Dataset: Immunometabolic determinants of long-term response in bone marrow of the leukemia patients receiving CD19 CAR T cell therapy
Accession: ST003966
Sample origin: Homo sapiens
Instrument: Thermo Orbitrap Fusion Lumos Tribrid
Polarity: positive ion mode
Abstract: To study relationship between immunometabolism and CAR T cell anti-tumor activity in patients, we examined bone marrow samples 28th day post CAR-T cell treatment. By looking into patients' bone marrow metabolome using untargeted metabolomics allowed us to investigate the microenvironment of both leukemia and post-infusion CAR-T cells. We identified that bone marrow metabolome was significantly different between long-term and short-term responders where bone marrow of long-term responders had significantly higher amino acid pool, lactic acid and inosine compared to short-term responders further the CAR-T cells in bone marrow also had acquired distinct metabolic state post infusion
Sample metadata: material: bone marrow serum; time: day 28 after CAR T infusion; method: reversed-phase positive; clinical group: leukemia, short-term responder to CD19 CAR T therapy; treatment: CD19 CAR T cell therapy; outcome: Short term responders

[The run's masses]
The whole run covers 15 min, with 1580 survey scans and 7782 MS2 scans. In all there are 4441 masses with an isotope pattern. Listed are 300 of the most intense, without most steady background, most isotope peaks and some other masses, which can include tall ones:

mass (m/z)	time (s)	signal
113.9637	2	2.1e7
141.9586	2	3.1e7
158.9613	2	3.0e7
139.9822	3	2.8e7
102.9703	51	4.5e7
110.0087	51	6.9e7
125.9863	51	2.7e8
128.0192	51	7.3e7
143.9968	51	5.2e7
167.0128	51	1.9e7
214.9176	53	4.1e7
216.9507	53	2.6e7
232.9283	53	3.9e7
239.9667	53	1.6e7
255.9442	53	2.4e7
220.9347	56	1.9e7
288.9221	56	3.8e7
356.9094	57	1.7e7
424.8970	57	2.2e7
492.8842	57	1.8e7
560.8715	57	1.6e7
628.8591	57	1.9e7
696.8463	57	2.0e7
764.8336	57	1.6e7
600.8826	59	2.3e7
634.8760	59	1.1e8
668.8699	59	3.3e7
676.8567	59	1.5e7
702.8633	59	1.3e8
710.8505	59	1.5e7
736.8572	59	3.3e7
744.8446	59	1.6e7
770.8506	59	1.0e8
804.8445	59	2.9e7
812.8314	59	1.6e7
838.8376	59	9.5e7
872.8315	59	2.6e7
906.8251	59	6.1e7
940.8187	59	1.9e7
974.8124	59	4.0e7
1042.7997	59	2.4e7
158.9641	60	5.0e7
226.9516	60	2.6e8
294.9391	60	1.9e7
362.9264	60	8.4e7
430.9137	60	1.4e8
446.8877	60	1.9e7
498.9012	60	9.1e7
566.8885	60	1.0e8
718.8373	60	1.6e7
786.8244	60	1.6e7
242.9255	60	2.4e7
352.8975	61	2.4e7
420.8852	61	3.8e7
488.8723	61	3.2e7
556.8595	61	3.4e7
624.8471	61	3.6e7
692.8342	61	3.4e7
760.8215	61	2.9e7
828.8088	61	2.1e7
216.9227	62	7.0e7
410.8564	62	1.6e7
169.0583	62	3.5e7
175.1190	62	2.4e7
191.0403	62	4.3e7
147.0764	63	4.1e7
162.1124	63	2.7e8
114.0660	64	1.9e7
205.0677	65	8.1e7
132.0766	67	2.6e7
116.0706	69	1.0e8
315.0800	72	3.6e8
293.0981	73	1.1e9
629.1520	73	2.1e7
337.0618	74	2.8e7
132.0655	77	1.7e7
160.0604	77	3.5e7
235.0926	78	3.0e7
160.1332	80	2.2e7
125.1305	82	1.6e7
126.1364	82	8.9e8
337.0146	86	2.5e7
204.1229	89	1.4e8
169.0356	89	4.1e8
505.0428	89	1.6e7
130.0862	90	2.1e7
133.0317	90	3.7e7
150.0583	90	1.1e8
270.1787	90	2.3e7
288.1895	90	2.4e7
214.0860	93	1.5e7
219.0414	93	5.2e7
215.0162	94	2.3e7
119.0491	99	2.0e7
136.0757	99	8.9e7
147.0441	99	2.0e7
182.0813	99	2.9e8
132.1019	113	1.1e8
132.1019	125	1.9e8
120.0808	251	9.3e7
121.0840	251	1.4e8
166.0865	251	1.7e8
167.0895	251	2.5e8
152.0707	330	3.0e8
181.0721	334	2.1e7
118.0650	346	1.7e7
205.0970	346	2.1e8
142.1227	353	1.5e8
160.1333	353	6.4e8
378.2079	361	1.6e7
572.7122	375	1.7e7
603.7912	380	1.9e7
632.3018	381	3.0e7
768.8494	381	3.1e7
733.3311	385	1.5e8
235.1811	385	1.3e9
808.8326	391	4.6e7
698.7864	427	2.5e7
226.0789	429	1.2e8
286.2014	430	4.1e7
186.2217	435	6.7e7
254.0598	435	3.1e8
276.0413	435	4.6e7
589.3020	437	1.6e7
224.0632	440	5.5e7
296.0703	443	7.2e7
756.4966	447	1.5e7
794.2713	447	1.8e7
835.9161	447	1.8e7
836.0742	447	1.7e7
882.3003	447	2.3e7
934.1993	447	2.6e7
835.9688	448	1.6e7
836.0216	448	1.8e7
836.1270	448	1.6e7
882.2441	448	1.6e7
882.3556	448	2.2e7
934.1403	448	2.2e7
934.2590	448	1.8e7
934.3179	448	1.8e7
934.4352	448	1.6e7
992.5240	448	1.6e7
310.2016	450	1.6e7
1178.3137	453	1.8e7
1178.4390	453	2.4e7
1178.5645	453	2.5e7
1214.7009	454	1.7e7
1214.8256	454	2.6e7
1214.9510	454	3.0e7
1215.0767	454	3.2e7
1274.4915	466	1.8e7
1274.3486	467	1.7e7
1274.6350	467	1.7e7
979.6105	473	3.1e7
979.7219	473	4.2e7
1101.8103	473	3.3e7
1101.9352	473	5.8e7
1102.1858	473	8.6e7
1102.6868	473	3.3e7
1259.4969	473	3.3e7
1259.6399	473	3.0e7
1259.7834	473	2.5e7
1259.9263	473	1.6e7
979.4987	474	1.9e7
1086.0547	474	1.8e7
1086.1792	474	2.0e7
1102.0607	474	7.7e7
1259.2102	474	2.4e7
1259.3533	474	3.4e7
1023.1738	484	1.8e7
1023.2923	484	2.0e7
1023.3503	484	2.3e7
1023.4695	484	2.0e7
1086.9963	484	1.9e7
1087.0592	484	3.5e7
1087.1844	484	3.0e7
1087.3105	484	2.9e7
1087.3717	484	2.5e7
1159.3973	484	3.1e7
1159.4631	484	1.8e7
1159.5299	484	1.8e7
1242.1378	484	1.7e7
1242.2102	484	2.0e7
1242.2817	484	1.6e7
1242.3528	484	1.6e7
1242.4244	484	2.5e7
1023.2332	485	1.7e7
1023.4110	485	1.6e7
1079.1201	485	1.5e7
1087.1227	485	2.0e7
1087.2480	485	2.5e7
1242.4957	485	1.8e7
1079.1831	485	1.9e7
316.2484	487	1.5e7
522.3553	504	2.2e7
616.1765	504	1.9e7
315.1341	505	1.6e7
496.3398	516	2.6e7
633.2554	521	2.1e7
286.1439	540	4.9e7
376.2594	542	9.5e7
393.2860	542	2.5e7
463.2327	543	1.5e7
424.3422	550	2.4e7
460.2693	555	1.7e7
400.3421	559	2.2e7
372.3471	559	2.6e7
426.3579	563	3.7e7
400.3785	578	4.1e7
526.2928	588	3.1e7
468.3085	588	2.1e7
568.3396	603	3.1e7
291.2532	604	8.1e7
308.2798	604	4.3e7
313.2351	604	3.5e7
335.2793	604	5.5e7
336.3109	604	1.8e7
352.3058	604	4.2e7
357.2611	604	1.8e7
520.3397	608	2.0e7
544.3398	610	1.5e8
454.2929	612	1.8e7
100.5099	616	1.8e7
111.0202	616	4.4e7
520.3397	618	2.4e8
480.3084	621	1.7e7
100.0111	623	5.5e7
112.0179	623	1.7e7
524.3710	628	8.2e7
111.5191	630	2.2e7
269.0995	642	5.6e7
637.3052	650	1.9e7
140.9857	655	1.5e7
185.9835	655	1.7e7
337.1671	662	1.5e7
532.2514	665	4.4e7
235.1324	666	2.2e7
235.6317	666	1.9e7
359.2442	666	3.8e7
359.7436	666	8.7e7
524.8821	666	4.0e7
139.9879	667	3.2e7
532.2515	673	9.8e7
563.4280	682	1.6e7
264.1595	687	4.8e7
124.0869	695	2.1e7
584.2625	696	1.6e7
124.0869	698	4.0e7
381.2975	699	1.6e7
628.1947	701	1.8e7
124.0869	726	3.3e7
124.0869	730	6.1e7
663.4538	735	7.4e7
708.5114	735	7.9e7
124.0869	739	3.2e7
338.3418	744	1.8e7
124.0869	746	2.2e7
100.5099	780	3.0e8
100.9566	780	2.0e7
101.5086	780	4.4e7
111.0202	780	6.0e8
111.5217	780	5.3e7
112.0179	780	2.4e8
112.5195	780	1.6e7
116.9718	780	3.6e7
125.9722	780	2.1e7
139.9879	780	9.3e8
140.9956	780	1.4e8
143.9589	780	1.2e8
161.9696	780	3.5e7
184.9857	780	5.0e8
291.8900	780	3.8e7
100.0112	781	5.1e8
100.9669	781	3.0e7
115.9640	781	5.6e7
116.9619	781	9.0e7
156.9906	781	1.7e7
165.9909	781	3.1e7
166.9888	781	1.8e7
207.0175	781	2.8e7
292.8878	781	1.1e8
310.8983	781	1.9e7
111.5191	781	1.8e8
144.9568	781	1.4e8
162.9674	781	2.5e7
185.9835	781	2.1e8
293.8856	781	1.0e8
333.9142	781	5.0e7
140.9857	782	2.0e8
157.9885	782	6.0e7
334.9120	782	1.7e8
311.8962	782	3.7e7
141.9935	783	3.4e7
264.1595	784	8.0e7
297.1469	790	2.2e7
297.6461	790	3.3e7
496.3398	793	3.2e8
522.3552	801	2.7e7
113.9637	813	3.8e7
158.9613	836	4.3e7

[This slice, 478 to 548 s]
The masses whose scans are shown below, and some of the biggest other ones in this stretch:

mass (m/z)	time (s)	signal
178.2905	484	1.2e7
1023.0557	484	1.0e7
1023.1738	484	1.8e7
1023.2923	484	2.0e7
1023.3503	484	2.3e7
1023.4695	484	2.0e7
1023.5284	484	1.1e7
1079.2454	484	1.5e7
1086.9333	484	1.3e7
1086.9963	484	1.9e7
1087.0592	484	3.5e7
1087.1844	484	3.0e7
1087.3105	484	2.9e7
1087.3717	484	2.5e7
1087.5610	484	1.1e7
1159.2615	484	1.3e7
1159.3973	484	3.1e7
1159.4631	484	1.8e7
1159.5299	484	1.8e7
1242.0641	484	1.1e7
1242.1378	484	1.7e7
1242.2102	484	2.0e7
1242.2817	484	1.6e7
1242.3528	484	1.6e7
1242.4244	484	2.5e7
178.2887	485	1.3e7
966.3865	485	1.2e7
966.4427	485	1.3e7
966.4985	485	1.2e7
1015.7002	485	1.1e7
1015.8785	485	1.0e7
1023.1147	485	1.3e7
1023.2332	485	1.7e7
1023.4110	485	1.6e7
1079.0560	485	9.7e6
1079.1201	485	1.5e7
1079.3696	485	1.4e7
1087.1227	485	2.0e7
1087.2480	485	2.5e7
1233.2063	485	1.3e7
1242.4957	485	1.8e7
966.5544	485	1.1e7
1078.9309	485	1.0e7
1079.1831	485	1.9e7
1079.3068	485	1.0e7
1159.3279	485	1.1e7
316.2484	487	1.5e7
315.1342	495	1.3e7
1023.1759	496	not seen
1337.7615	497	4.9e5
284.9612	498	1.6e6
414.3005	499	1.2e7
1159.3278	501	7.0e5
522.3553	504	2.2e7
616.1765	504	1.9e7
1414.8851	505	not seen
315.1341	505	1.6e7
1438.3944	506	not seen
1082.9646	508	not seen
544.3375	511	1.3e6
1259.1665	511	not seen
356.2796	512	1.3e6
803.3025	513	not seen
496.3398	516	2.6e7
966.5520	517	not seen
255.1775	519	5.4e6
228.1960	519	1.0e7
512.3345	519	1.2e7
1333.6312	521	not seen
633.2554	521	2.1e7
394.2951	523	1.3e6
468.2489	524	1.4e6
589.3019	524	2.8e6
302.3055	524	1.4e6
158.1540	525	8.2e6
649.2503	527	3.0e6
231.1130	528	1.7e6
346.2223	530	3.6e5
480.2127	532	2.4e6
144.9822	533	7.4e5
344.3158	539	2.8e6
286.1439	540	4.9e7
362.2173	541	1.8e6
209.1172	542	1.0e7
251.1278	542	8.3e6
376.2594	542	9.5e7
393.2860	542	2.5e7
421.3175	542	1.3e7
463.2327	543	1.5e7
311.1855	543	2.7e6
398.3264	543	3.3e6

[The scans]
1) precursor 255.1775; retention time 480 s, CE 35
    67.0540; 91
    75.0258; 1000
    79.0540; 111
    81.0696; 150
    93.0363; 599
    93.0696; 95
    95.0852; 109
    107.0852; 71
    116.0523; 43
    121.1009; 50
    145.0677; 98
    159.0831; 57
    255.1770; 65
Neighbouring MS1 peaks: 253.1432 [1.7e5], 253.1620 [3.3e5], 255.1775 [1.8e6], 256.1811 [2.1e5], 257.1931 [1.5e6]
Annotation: Candidate ion formulas, none certain: C15H27OS+, score 0.52. Under C15H27OS+: fragment formulas: 159.0831 C8H15OS+, 145.0677 C7H13OS+, 121.1009 C9H13+, 107.0852 C8H11+, 95.0852 C7H11+, 93.0696 C7H9+, 93.0363 C3H9OS+, 81.0696 C6H9+, 79.0540 C6H7+, 75.0258 C3H7S+, 67.0540 C5H7+. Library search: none.

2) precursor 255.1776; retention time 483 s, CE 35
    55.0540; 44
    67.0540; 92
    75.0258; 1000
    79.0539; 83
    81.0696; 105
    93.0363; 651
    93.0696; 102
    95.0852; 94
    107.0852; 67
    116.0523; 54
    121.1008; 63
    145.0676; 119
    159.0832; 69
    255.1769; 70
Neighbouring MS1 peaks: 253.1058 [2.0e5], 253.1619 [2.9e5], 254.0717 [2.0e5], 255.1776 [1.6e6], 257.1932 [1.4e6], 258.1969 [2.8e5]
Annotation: Candidate ion formulas, none certain: C15H27OS+, score 0.69. Under C15H27OS+: fragments: 159.0832 C8H15OS+, 145.0676 C7H13OS+, 121.1008 C9H13+, 107.0852 C8H11+, 95.0852 C7H11+, 93.0696 C7H9+, 93.0363 C3H9OS+, 81.0696 C6H9+, 79.0539 C6H7+, 75.0258 C3H7S+, 67.0540 C5H7+, 55.0540 C4H7+. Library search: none.

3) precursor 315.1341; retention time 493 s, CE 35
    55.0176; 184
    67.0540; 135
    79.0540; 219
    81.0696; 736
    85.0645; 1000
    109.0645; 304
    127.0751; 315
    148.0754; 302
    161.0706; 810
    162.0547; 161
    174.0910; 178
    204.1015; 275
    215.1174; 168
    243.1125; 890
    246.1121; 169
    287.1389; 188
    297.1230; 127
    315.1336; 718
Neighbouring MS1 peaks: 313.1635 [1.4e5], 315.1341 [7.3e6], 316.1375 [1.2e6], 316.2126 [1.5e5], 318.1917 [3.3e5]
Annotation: C17H19N2O4+; most likely C17H18N2O4 as [M+H]+. No structure assigned.
Annotated peaks: 315.1336 C17H19N2O4+ precursor | 297.1230 C17H17N2O3+ (loss of H2O) | 287.1389 C16H19N2O3+ (loss of CO) | 246.1121 C14H16NO3+ (loss of C3H3NO) | 243.1125 C14H15N2O2+ (loss of C3H4O2) | 215.1174 C13H15N2O+ | 204.1015 C12H14NO2+ | 174.0910 C11H12NO+ | 162.0547 C9H8NO2+ | 161.0706 C9H9N2O+ | 148.0754 C9H10NO+ | 127.0751 C7H11O2+ | 109.0645 C7H9O+ | 85.0645 C5H9O+ | 81.0696 C6H9+ | 79.0540 C6H7+ | 67.0540 C5H7+ | 55.0176 C3H3O+

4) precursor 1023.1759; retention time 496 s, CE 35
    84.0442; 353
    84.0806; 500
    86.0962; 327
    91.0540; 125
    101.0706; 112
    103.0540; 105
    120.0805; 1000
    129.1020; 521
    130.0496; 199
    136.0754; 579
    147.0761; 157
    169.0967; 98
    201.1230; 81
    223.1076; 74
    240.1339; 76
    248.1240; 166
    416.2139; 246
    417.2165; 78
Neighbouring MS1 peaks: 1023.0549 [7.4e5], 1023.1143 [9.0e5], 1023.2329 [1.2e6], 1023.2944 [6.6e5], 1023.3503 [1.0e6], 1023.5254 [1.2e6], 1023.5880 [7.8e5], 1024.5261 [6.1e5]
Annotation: By mass alone: 169.0967 C8H13N2O2+, 147.0761 C5H11N2O3+, 136.0754 C8H10NO+, 130.0496 C5H8NO3+, 129.1020 C6H13N2O+, 120.0805 C8H10N+, 103.0540 C8H7+, 101.0706 C4H9N2O+, 91.0540 C7H7+, 86.0962 C5H12N+, 84.0806 C5H10N+, 84.0442 C4H6NO+. Possible markers: 136.0754 (tyrosine immonium), 120.0805 (phenylalanine immonium), 86.0962 (leucine or isoleucine immonium). Formula: undetermined. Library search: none.

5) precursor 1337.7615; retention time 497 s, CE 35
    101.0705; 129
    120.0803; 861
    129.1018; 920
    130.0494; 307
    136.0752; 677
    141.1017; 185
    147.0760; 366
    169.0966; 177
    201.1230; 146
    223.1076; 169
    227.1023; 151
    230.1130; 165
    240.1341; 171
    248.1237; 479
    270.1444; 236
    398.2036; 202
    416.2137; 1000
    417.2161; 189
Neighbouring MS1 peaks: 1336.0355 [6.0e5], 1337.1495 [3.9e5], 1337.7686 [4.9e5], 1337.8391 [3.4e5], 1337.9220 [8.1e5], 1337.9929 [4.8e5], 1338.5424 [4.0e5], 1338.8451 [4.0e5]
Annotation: By mass alone: 169.0966 C8H13N2O2+, 147.0760 C5H11N2O3+, 141.1017 C7H13N2O+, 136.0752 C8H10NO+, 130.0494 C5H8NO3+, 129.1018 C6H13N2O+, 120.0803 C8H10N+, 101.0705 C4H9N2O+. Possible markers: 136.0752 (tyrosine immonium), 120.0803 (phenylalanine immonium). Formula: undetermined. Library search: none. The spectrum may be mixed.

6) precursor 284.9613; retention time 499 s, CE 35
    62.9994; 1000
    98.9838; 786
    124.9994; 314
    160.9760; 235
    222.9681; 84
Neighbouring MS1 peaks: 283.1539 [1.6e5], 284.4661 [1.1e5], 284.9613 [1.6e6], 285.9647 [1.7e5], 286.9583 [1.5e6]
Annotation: Tris(2-chloroethyl) phosphate, C6H12Cl3O4P, [M+H]+, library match (level 2). SMILES O=P(OCCCl)(OCCCl)OCCCl

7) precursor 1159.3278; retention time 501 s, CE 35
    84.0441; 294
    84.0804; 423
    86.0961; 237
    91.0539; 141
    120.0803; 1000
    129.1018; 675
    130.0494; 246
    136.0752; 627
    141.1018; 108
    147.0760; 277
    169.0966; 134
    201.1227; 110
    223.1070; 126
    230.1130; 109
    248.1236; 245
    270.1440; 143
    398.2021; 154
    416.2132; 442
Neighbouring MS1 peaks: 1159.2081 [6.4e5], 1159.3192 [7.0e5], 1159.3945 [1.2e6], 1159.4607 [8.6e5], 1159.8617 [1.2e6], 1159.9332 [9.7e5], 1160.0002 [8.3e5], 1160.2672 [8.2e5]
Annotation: By mass alone: 169.0966 C8H13N2O2+, 147.0760 C5H11N2O3+, 141.1018 C7H13N2O+, 136.0752 C8H10NO+, 130.0494 C5H8NO3+, 129.1018 C6H13N2O+, 120.0803 C8H10N+, 91.0539 C7H7+, 86.0961 C5H12N+, 84.0804 C5H10N+, 84.0441 C4H6NO+. Possible markers: 136.0752 (tyrosine immonium), 120.0803 (phenylalanine immonium), 86.0961 (leucine or isoleucine immonium). Formula: undetermined. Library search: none. The spectrum may be mixed.

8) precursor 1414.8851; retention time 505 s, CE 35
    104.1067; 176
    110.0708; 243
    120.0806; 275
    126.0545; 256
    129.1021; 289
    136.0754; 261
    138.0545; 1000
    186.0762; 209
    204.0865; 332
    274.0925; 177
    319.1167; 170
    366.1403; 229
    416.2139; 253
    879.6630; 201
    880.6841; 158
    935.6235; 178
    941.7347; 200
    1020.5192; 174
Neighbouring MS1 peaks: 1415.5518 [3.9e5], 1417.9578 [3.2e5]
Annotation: By mass alone: 138.0545 C7H8NO2+, 136.0754 C8H10NO+, 129.1021 C6H13N2O+, 126.0545 C6H8NO2+, 120.0806 C8H10N+, 110.0708 C5H8N3+, 104.1067 C5H14NO+. Possible markers: 136.0754 (tyrosine immonium), 120.0806 (phenylalanine immonium), 110.0708 (histidine immonium). Formula: undetermined. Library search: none.

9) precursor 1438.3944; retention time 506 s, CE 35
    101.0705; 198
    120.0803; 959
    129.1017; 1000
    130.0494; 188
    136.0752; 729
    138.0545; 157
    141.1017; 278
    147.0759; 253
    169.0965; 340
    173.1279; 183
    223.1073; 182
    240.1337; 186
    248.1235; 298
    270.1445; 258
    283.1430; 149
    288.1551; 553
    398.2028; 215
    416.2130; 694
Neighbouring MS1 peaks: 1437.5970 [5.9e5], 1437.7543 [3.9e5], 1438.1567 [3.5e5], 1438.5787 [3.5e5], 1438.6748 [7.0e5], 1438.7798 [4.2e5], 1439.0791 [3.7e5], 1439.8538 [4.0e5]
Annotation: By mass alone: 173.1279 C8H17N2O2+, 169.0965 C8H13N2O2+, 147.0759 C5H11N2O3+, 141.1017 C7H13N2O+, 138.0545 C7H8NO2+, 136.0752 C8H10NO+, 130.0494 C5H8NO3+, 129.1017 C6H13N2O+, 120.0803 C8H10N+, 101.0705 C4H9N2O+. Possible markers: 136.0752 (tyrosine immonium), 120.0803 (phenylalanine immonium). Formula: undetermined. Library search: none.

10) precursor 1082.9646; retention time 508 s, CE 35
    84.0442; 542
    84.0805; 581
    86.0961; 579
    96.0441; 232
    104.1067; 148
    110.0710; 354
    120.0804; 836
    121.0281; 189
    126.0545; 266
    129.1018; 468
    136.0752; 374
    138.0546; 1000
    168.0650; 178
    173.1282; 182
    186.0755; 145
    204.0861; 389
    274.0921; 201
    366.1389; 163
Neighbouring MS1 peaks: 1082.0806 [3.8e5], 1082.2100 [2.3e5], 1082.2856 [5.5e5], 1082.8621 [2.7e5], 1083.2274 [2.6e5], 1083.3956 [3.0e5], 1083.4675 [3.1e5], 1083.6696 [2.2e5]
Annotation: By mass alone: 173.1282 C8H17N2O2+, 168.0650 C8H10NO3+, 138.0546 C7H8NO2+, 136.0752 C8H10NO+, 129.1018 C6H13N2O+, 126.0545 C6H8NO2+, 120.0804 C8H10N+, 110.0710 C5H8N3+, 104.1067 C5H14NO+, 96.0441 C5H6NO+, 86.0961 C5H12N+, 84.0805 C5H10N+, 84.0442 C4H6NO+. Possible markers: 136.0752 (tyrosine immonium), 120.0804 (phenylalanine immonium), 110.0710 (histidine immonium). Formula: undetermined. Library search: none.

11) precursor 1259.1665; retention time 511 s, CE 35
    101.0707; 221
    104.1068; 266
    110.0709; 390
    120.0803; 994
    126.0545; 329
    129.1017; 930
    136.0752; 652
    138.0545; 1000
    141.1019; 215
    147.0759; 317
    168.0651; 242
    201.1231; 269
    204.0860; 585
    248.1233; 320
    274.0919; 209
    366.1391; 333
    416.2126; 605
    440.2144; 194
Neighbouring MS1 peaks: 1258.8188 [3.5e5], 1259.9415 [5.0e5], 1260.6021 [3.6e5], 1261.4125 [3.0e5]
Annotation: By mass alone: 168.0651 C8H10NO3+, 147.0759 C5H11N2O3+, 141.1019 C7H13N2O+, 138.0545 C7H8NO2+, 136.0752 C8H10NO+, 129.1017 C6H13N2O+, 126.0545 C6H8NO2+, 120.0803 C8H10N+, 110.0709 C5H8N3+, 104.1068 C5H14NO+, 101.0707 C4H9N2O+. Possible markers: 136.0752 (tyrosine immonium), 120.0803 (phenylalanine immonium), 110.0709 (histidine immonium). Formula: undetermined. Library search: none.

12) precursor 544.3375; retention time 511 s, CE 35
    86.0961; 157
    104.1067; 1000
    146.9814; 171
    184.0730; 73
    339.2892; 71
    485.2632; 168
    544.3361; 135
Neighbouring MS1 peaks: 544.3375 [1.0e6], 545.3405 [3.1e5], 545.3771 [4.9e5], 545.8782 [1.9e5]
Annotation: [M+Na]+ of LPC 18:1, C26H52NO7P; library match, given at the level the spectrum supports. Double-bond position and branching are not determined.
Annotated peaks: 544.3361 C26H52NNaO7P+ precursor | 485.2632 C23H43NaO7P+ (loss of C3H9N) | 339.2892 C21H39O3+ | 146.9814 C2H5NaO4P+ | 104.1067 C5H14NO+ | 86.0961 C5H12N+

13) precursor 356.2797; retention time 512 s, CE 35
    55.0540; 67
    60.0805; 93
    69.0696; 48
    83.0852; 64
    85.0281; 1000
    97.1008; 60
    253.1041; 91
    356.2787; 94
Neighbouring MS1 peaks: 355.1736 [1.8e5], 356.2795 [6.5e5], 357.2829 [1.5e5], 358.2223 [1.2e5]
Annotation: Composition C20H38NO4+; not identified further.
Annotated peaks: 356.2787 C20H38NO4+ precursor | 97.1008 C7H13+ | 85.0281 C4H5O2+ | 83.0852 C6H11+ | 69.0696 C5H9+ | 60.0805 C3H10N+ | 55.0540 C4H7+

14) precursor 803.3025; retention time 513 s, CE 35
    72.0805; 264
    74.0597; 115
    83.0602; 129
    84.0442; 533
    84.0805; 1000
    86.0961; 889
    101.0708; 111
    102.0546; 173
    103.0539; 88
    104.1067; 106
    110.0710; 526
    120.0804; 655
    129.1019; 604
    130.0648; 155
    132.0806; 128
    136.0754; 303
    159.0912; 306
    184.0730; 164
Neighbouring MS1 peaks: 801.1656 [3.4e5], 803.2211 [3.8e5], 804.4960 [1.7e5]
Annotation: By mass alone: 159.0912 C10H11N2+, 136.0754 C8H10NO+, 132.0806 C9H10N+, 130.0648 C9H8N+, 129.1019 C6H13N2O+, 120.0804 C8H10N+, 110.0710 C5H8N3+, 104.1067 C5H14NO+, 103.0539 C8H7+, 102.0546 C4H8NO2+, 101.0708 C4H9N2O+, 86.0961 C5H12N+, 84.0805 C5H10N+, 84.0442 C4H6NO+, 83.0602 C4H7N2+, 74.0597 C3H8NO+, 72.0805 C4H10N+. Possible markers: 159.0912 (tryptophan immonium), 136.0754 (tyrosine immonium), 130.0648 (indole methylene). Formula: undetermined. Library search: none.

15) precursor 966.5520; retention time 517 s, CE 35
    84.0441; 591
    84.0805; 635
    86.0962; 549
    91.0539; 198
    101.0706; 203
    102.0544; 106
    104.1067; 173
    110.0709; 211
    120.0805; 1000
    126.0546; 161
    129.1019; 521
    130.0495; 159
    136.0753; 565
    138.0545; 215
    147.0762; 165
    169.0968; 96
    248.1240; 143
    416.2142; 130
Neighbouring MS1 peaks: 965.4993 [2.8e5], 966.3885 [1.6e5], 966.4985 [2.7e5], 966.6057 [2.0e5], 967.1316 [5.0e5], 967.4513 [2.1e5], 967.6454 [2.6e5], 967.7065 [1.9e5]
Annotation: By mass alone: 169.0968 C8H13N2O2+, 147.0762 C5H11N2O3+, 138.0545 C7H8NO2+, 136.0753 C8H10NO+, 130.0495 C5H8NO3+, 129.1019 C6H13N2O+, 126.0546 C6H8NO2+, 120.0805 C8H10N+, 110.0709 C5H8N3+, 104.1067 C5H14NO+, 102.0544 C4H8NO2+, 101.0706 C4H9N2O+, 91.0539 C7H7+, 86.0962 C5H12N+, 84.0805 C5H10N+, 84.0441 C4H6NO+. Possible markers: 136.0753 (tyrosine immonium), 120.0805 (phenylalanine immonium), 110.0709 (histidine immonium). Formula: undetermined. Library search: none.

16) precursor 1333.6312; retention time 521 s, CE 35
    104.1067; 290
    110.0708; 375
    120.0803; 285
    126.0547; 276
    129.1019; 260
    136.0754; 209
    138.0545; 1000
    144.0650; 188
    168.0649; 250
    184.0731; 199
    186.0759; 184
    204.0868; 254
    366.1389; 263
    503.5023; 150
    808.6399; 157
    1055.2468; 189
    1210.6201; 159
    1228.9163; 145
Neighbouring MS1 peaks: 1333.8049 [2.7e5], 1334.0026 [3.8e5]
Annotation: By mass alone: 168.0649 C8H10NO3+, 144.0650 C6H10NO3+, 138.0545 C7H8NO2+, 136.0754 C8H10NO+, 129.1019 C6H13N2O+, 126.0547 C6H8NO2+, 120.0803 C8H10N+, 110.0708 C5H8N3+, 104.1067 C5H14NO+. Possible markers: 136.0754 (tyrosine immonium), 120.0803 (phenylalanine immonium), 110.0708 (histidine immonium). Formula: undetermined. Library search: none.

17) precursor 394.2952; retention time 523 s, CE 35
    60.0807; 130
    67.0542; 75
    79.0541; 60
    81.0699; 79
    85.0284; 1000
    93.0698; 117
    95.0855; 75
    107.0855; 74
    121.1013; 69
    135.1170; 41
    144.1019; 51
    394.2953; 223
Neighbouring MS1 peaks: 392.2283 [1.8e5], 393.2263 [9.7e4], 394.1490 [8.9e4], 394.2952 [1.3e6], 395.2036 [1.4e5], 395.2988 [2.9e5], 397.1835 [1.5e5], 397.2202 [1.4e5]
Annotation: Composition C23H40NO4+; not identified further.
Annotated peaks: 394.2953 C23H40NO4+ precursor | 144.1019 C7H14NO2+ | 135.1170 C10H15+ | 121.1013 C9H13+ | 107.0855 C8H11+ | 95.0855 C7H11+ | 93.0698 C7H9+ | 85.0284 C4H5O2+ | 81.0699 C6H9+ | 79.0541 C6H7+ | 67.0542 C5H7+ | 60.0807 C3H10N+

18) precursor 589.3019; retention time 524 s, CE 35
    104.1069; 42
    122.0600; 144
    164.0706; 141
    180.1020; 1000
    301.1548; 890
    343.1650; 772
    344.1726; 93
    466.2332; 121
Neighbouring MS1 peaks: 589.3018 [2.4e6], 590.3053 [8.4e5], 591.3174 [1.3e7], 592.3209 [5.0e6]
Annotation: C33H41N4O6+; most likely C33H40N4O6 as [M+H]+. No structure assigned. Class: Tetrapyrroles and derivatives.
Annotated peaks: 466.2332 C26H32N3O5+ | 343.1650 C19H23N2O4+ | 301.1548 C17H21N2O3+ | 180.1020 C10H14NO2+ | 164.0706 C9H10NO2+ | 122.0600 C7H8NO+ | 104.1069 C5H14NO+
Structure candidates for C33H40N4O6 [M+H]+, most likely first: C=CC1=C(C)C(Cc2[nH]c(Cc3[nH]c(CC4NC(=O)C(C)=C4C=C)c(C)c3CCC(=O)O)c(CCC(=O)O)c2C)NC1=O 23% | CCC1=C(C)C(=O)NC1=Cc1[nH]c(Cc2[nH]c(C=C3NC(=O)C(C)=C3CC)c(C)c2CCC(=O)O)c(CCC(=O)O)c1C 3% | C=CC1=C(C)C(Cc2[nH]c(Cc3[nH]c(CC4NC(=O)C(C=C)=C4C)c(C)c3CCC(=O)O)c(CCC(=O)O)c2C)NC1=O (in silico) 3% | not listed 71%

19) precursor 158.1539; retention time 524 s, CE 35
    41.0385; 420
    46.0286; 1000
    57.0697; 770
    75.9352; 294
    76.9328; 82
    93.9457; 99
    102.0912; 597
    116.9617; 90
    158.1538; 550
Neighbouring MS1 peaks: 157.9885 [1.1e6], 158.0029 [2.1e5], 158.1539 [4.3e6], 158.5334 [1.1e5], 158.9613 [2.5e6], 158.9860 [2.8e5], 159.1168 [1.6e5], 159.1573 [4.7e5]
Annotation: C9H20NO+; most likely C9H19NO as [M+H]+. No structure assigned.
Annotated peaks: 158.1538 C9H20NO+ precursor | 102.0912 C5H12NO+ (loss of C4H8) | 57.0697 C4H9+ | 46.0286 CH4NO+ | 41.0385 C3H5+

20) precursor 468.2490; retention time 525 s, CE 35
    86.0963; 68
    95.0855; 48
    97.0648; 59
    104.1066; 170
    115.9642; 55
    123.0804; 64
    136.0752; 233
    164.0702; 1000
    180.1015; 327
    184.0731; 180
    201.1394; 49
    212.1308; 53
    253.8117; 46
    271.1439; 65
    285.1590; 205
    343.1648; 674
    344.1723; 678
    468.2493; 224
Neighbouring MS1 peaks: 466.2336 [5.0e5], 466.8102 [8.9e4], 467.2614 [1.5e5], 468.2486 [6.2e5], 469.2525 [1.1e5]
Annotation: Candidate ion formulas, none certain: C26H34N3O5+, score 0.87. If right, neutral C26H33N3O5, [M+H]+. Under C26H34N3O5+: assigned product ions: 343.1648 C19H23N2O4+, 285.1590 C17H21N2O2+, 271.1439 C16H19N2O2+, 180.1015 C10H14NO2+, 164.0702 C9H10NO2+, 136.0752 C8H10NO+, 123.0804 C8H11O+, 104.1066 C5H14NO+, 97.0648 C6H9O+, 95.0855 C7H11+, 86.0963 C5H12N+. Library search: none.

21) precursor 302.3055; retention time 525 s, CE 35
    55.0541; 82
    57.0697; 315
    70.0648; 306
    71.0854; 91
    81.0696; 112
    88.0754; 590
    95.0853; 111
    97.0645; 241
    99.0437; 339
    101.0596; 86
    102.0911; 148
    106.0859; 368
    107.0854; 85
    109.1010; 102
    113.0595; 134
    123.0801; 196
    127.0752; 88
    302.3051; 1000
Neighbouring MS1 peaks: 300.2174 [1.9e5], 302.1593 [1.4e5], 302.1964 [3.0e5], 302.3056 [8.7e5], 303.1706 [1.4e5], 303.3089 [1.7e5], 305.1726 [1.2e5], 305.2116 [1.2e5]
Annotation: Composition C18H40NO2+; not identified further.
Annotated peaks: 302.3051 C18H40NO2+ precursor | 109.1010 C8H13+ | 107.0854 C8H11+ | 101.0596 C5H9O2+ | 97.0645 C6H9O+ | 95.0853 C7H11+ | 81.0696 C6H9+ | 71.0854 C5H11+ | 57.0697 C4H9+ | 55.0541 C4H7+

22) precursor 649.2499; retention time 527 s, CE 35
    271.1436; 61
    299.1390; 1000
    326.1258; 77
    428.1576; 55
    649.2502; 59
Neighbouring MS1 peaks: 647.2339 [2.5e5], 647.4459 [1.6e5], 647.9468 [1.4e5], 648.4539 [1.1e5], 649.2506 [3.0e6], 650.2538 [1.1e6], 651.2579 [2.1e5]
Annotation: Candidate ion formulas, none certain: C24H47N2O14P2+, score 0.08. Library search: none.

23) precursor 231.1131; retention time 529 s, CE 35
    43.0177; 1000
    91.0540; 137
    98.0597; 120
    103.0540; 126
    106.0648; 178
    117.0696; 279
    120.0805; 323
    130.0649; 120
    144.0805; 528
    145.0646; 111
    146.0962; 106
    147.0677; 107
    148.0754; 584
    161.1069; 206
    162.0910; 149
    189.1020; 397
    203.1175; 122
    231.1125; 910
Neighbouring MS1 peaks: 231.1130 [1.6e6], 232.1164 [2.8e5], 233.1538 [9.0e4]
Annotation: Composition C13H15N2O2+; not identified further.
Annotated peaks: 231.1125 C13H15N2O2+ precursor | 203.1175 C12H15N2O+ (loss of CO) | 189.1020 C11H13N2O+ (loss of C2H2O) | 162.0910 C10H12NO+ (loss of C3H3NO) | 161.1069 C10H13N2+ (loss of C3H2O2) | 148.0754 C9H10NO+ (loss of C4H5NO) | 147.0677 C9H9NO+• | 146.0962 C10H12N+ (loss of C3H3NO2) | 145.0646 C10H9O+ (loss of C3H6N2O) | 144.0805 C10H10N+ (loss of C3H5NO2) | 130.0649 C9H8N+ | 120.0805 C8H10N+ | 117.0696 C9H9+ | 106.0648 C7H8N+ | 103.0540 C8H7+ | 98.0597 C5H8NO+ | 91.0540 C7H7+ | 43.0177 C2H3O+

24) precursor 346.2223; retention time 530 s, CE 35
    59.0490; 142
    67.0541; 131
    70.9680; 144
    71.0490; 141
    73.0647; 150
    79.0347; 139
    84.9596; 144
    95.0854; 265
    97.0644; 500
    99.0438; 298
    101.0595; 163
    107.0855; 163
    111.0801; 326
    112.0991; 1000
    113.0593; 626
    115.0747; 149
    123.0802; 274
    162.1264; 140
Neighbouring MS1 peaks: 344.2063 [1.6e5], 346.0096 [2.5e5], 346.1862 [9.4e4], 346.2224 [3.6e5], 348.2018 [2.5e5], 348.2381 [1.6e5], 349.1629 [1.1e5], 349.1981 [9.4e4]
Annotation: Best ion formula, uncertain: C17H32NO6+. This spectrum alone may not be enough to confirm it.
Annotated peaks: 162.1264 C11H16N+ | 123.0802 C8H11O+ | 115.0747 C6H11O2+ | 113.0593 C6H9O2+ | 111.0801 C7H11O+ | 107.0855 C8H11+ | 101.0595 C5H9O2+ | 99.0438 C5H7O2+ | 97.0644 C6H9O+ | 95.0854 C7H11+ | 73.0647 C4H9O+ | 71.0490 C4H7O+ | 67.0541 C5H7+ | 59.0490 C3H7O+

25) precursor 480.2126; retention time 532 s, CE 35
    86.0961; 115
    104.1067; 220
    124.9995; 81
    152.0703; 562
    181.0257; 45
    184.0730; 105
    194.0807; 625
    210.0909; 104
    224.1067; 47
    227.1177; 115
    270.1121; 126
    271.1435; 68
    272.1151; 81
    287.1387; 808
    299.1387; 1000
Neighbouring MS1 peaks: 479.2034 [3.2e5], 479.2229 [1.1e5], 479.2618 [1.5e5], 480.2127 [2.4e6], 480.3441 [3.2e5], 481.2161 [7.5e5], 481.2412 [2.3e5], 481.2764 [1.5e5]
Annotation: C26H30N3O6+; most likely C26H29N3O6 as [M+H]+. No structure assigned.
Annotated peaks: 299.1387 C17H19N2O3+ | 287.1387 C16H19N2O3+ | 271.1435 C16H19N2O2+ | 270.1121 C16H16NO3+ | 227.1177 C14H15N2O+ | 224.1067 C15H14NO+ | 210.0909 C14H12NO+ | 194.0807 C10H12NO3+ | 152.0703 C8H10NO2+ | 104.1067 C5H14NO+ | 86.0961 C5H12N+
Structure candidates for C26H29N3O6 [M+H]+, most likely first: C=CC1=C(C)C(=O)NC1=Cc1[nH]c(Cc2[nH]c(C=O)c(C)c2CCC(=O)O)c(CCC(=O)O)c1C 15% | C=CC1=C(C)C(=Cc2[nH]c(Cc3[nH]c(C=O)c(C)c3CCC(=O)O)c(CCC(=O)O)c2C)NC1=O 15% | not listed 70%

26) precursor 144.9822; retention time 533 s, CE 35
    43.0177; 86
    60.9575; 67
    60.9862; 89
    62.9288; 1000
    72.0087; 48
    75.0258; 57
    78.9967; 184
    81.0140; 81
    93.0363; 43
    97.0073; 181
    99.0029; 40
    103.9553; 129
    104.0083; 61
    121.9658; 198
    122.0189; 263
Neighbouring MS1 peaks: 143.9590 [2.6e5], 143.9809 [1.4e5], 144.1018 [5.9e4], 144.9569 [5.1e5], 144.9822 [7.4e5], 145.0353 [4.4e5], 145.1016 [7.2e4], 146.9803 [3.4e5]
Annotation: Reads as inorganic or metal-containing ion. The spectrum may be mixed.

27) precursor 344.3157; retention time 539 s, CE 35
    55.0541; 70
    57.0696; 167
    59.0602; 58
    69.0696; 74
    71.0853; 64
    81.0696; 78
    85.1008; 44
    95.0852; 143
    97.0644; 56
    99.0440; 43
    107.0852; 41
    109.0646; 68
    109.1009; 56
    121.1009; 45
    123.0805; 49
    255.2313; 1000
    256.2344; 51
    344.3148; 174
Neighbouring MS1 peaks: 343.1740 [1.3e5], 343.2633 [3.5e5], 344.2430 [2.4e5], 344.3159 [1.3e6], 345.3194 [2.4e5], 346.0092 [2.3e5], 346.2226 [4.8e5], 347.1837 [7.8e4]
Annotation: Composition C20H42NO3+; not identified further.
Annotated peaks: 344.3148 C20H42NO3+ precursor | 255.2313 C16H31O2+ (loss of C4H11NO) | 123.0805 C8H11O+ | 121.1009 C9H13+ | 109.1009 C8H13+ | 109.0646 C7H9O+ | 107.0852 C8H11+ | 99.0440 C5H7O2+ | 97.0644 C6H9O+ | 95.0852 C7H11+ | 85.1008 C6H13+ | 81.0696 C6H9+ | 71.0853 C5H11+ | 69.0696 C5H9+ | 57.0696 C4H9+ | 55.0541 C4H7+
Structure candidates for C20H42NO3 [M]+, most likely first: CCCCCCCCCCCCCC(=O)OCC[N+](C)(C)CCO (in silico) 13% | not listed 87%

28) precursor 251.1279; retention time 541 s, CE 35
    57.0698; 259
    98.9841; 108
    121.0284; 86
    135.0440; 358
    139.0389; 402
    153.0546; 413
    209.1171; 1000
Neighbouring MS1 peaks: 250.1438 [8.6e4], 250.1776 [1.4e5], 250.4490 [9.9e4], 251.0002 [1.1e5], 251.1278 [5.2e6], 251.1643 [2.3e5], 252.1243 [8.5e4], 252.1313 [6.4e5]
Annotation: C14H19O4+; most likely C14H18O4 as [M+H]+. No structure assigned.
Annotated peaks: 209.1171 C12H17O3+ (loss of C2H2O) | 153.0546 C8H9O3+ (loss of C6H10O) | 139.0389 C7H7O3+ | 135.0440 C8H7O2+ | 121.0284 C7H5O2+ | 57.0698 C4H9+

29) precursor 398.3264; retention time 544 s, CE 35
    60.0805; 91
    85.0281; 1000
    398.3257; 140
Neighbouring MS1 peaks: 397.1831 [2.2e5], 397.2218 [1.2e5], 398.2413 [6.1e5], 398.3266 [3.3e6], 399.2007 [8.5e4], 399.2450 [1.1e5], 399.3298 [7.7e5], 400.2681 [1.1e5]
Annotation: Composition C23H44NO4+; not identified further.
Annotated peaks: 398.3257 C23H44NO4+ precursor | 85.0281 C4H5O2+ | 60.0805 C3H10N+

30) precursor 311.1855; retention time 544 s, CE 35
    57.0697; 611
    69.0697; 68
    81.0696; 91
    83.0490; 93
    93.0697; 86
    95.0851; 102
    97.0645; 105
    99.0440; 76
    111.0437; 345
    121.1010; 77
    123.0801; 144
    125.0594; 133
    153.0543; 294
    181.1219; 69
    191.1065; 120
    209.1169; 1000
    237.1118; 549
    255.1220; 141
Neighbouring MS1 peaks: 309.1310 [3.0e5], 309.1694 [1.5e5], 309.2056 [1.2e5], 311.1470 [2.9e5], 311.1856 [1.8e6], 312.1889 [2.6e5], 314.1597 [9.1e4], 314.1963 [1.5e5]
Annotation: C17H27O5+; most likely C17H26O5 as [M+H]+. No structure assigned.
Annotated peaks: 255.1220 C13H19O5+ (loss of C4H8) | 237.1118 C13H17O4+ (loss of C4H10O) | 209.1169 C12H17O3+ | 191.1065 C12H15O2+ | 181.1219 C11H17O2+ | 153.0543 C8H9O3+ | 125.0594 C7H9O2+ | 123.0801 C8H11O+ | 121.1010 C9H13+ | 111.0437 C6H7O2+ | 99.0440 C5H7O2+ | 97.0645 C6H9O+ | 95.0851 C7H11+ | 93.0697 C7H9+ | 83.0490 C5H7O+ | 81.0696 C6H9+ | 69.0697 C5H9+ | 57.0697 C4H9+

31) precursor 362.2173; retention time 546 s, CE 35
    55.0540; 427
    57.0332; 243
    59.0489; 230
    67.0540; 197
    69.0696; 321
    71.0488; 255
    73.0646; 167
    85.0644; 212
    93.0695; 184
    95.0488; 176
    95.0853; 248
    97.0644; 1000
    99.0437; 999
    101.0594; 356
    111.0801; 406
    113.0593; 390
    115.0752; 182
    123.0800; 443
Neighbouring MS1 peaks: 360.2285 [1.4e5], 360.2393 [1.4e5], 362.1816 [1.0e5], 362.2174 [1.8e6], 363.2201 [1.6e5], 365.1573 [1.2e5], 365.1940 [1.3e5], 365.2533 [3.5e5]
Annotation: Composition C17H32NO7+; not identified further.
Annotated peaks: 123.0800 C8H11O+ | 115.0752 C6H11O2+ | 113.0593 C6H9O2+ | 111.0801 C7H11O+ | 101.0594 C5H9O2+ | 99.0437 C5H7O2+ | 97.0644 C6H9O+ | 95.0853 C7H11+ | 95.0488 C6H7O+ | 93.0695 C7H9+ | 85.0644 C5H9O+ | 73.0646 C4H9O+ | 71.0488 C4H7O+ | 69.0696 C5H9+ | 67.0540 C5H7+ | 59.0489 C3H7O+ | 57.0332 C3H5O+ | 55.0540 C4H7+

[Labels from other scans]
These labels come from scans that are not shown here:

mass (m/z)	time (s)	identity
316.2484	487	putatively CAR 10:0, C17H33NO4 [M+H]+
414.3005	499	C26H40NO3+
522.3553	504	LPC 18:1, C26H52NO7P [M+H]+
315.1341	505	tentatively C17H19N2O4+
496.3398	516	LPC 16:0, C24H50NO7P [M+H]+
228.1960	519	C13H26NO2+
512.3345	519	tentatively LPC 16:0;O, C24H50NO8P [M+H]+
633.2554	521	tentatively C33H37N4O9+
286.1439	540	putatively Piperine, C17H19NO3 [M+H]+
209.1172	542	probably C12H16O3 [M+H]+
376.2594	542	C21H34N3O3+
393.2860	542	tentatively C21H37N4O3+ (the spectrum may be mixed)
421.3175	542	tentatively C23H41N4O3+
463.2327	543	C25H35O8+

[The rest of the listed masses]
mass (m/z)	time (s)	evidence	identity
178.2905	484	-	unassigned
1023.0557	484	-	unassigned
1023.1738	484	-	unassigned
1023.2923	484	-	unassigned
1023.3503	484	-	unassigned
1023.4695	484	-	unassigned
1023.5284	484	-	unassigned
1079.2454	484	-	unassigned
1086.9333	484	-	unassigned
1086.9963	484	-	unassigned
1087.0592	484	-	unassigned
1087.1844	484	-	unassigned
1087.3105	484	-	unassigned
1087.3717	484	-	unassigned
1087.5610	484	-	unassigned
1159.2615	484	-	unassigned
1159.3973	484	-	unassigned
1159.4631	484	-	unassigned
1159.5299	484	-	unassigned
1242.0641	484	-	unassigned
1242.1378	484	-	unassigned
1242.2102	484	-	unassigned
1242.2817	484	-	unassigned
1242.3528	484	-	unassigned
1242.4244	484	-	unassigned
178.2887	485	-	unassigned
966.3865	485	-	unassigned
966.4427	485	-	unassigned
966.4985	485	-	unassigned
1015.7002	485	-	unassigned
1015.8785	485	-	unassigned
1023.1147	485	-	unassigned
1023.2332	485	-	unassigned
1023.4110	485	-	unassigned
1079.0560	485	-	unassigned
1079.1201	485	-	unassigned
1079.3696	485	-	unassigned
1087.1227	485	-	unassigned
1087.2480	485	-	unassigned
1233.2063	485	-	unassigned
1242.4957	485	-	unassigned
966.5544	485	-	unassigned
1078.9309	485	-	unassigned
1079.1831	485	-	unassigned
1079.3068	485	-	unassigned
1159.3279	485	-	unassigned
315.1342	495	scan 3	probably C17H18N2O4 [M+H]+
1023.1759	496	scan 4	unassigned
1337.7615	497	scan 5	unassigned
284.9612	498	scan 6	putatively Tris(2-chloroethyl) phosphate, C6H12Cl3O4P [M+H]+, usually a lab contaminant
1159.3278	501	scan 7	unassigned
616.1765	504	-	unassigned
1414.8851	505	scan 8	unassigned
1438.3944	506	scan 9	unassigned
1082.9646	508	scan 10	unassigned
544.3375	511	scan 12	putatively LPC 18:1, C26H52NO7P [M+Na]+
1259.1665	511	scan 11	unassigned
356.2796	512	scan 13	C20H38NO4+
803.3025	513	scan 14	unassigned
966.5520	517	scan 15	unassigned
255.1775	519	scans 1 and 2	unassigned
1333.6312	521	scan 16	unassigned
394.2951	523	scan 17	C23H40NO4+
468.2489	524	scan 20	unassigned
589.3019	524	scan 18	probably C33H40N4O6 [M+H]+
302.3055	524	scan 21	C18H40NO2+
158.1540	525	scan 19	probably C9H19NO [M+H]+
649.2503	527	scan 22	unassigned
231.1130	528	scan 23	C13H15N2O2+
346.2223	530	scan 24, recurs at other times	tentatively C17H32NO6+ (perhaps background, or a peak's tail)
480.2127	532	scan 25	probably C26H29N3O6 [M+H]+
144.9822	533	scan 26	probably an inorganic or metal-containing ion
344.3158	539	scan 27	C20H42NO3+
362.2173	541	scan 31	C17H32NO7+
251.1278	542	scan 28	probably C14H18O4 [M+H]+
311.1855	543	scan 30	probably C17H26O5 [M+H]+
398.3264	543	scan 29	C23H44NO4+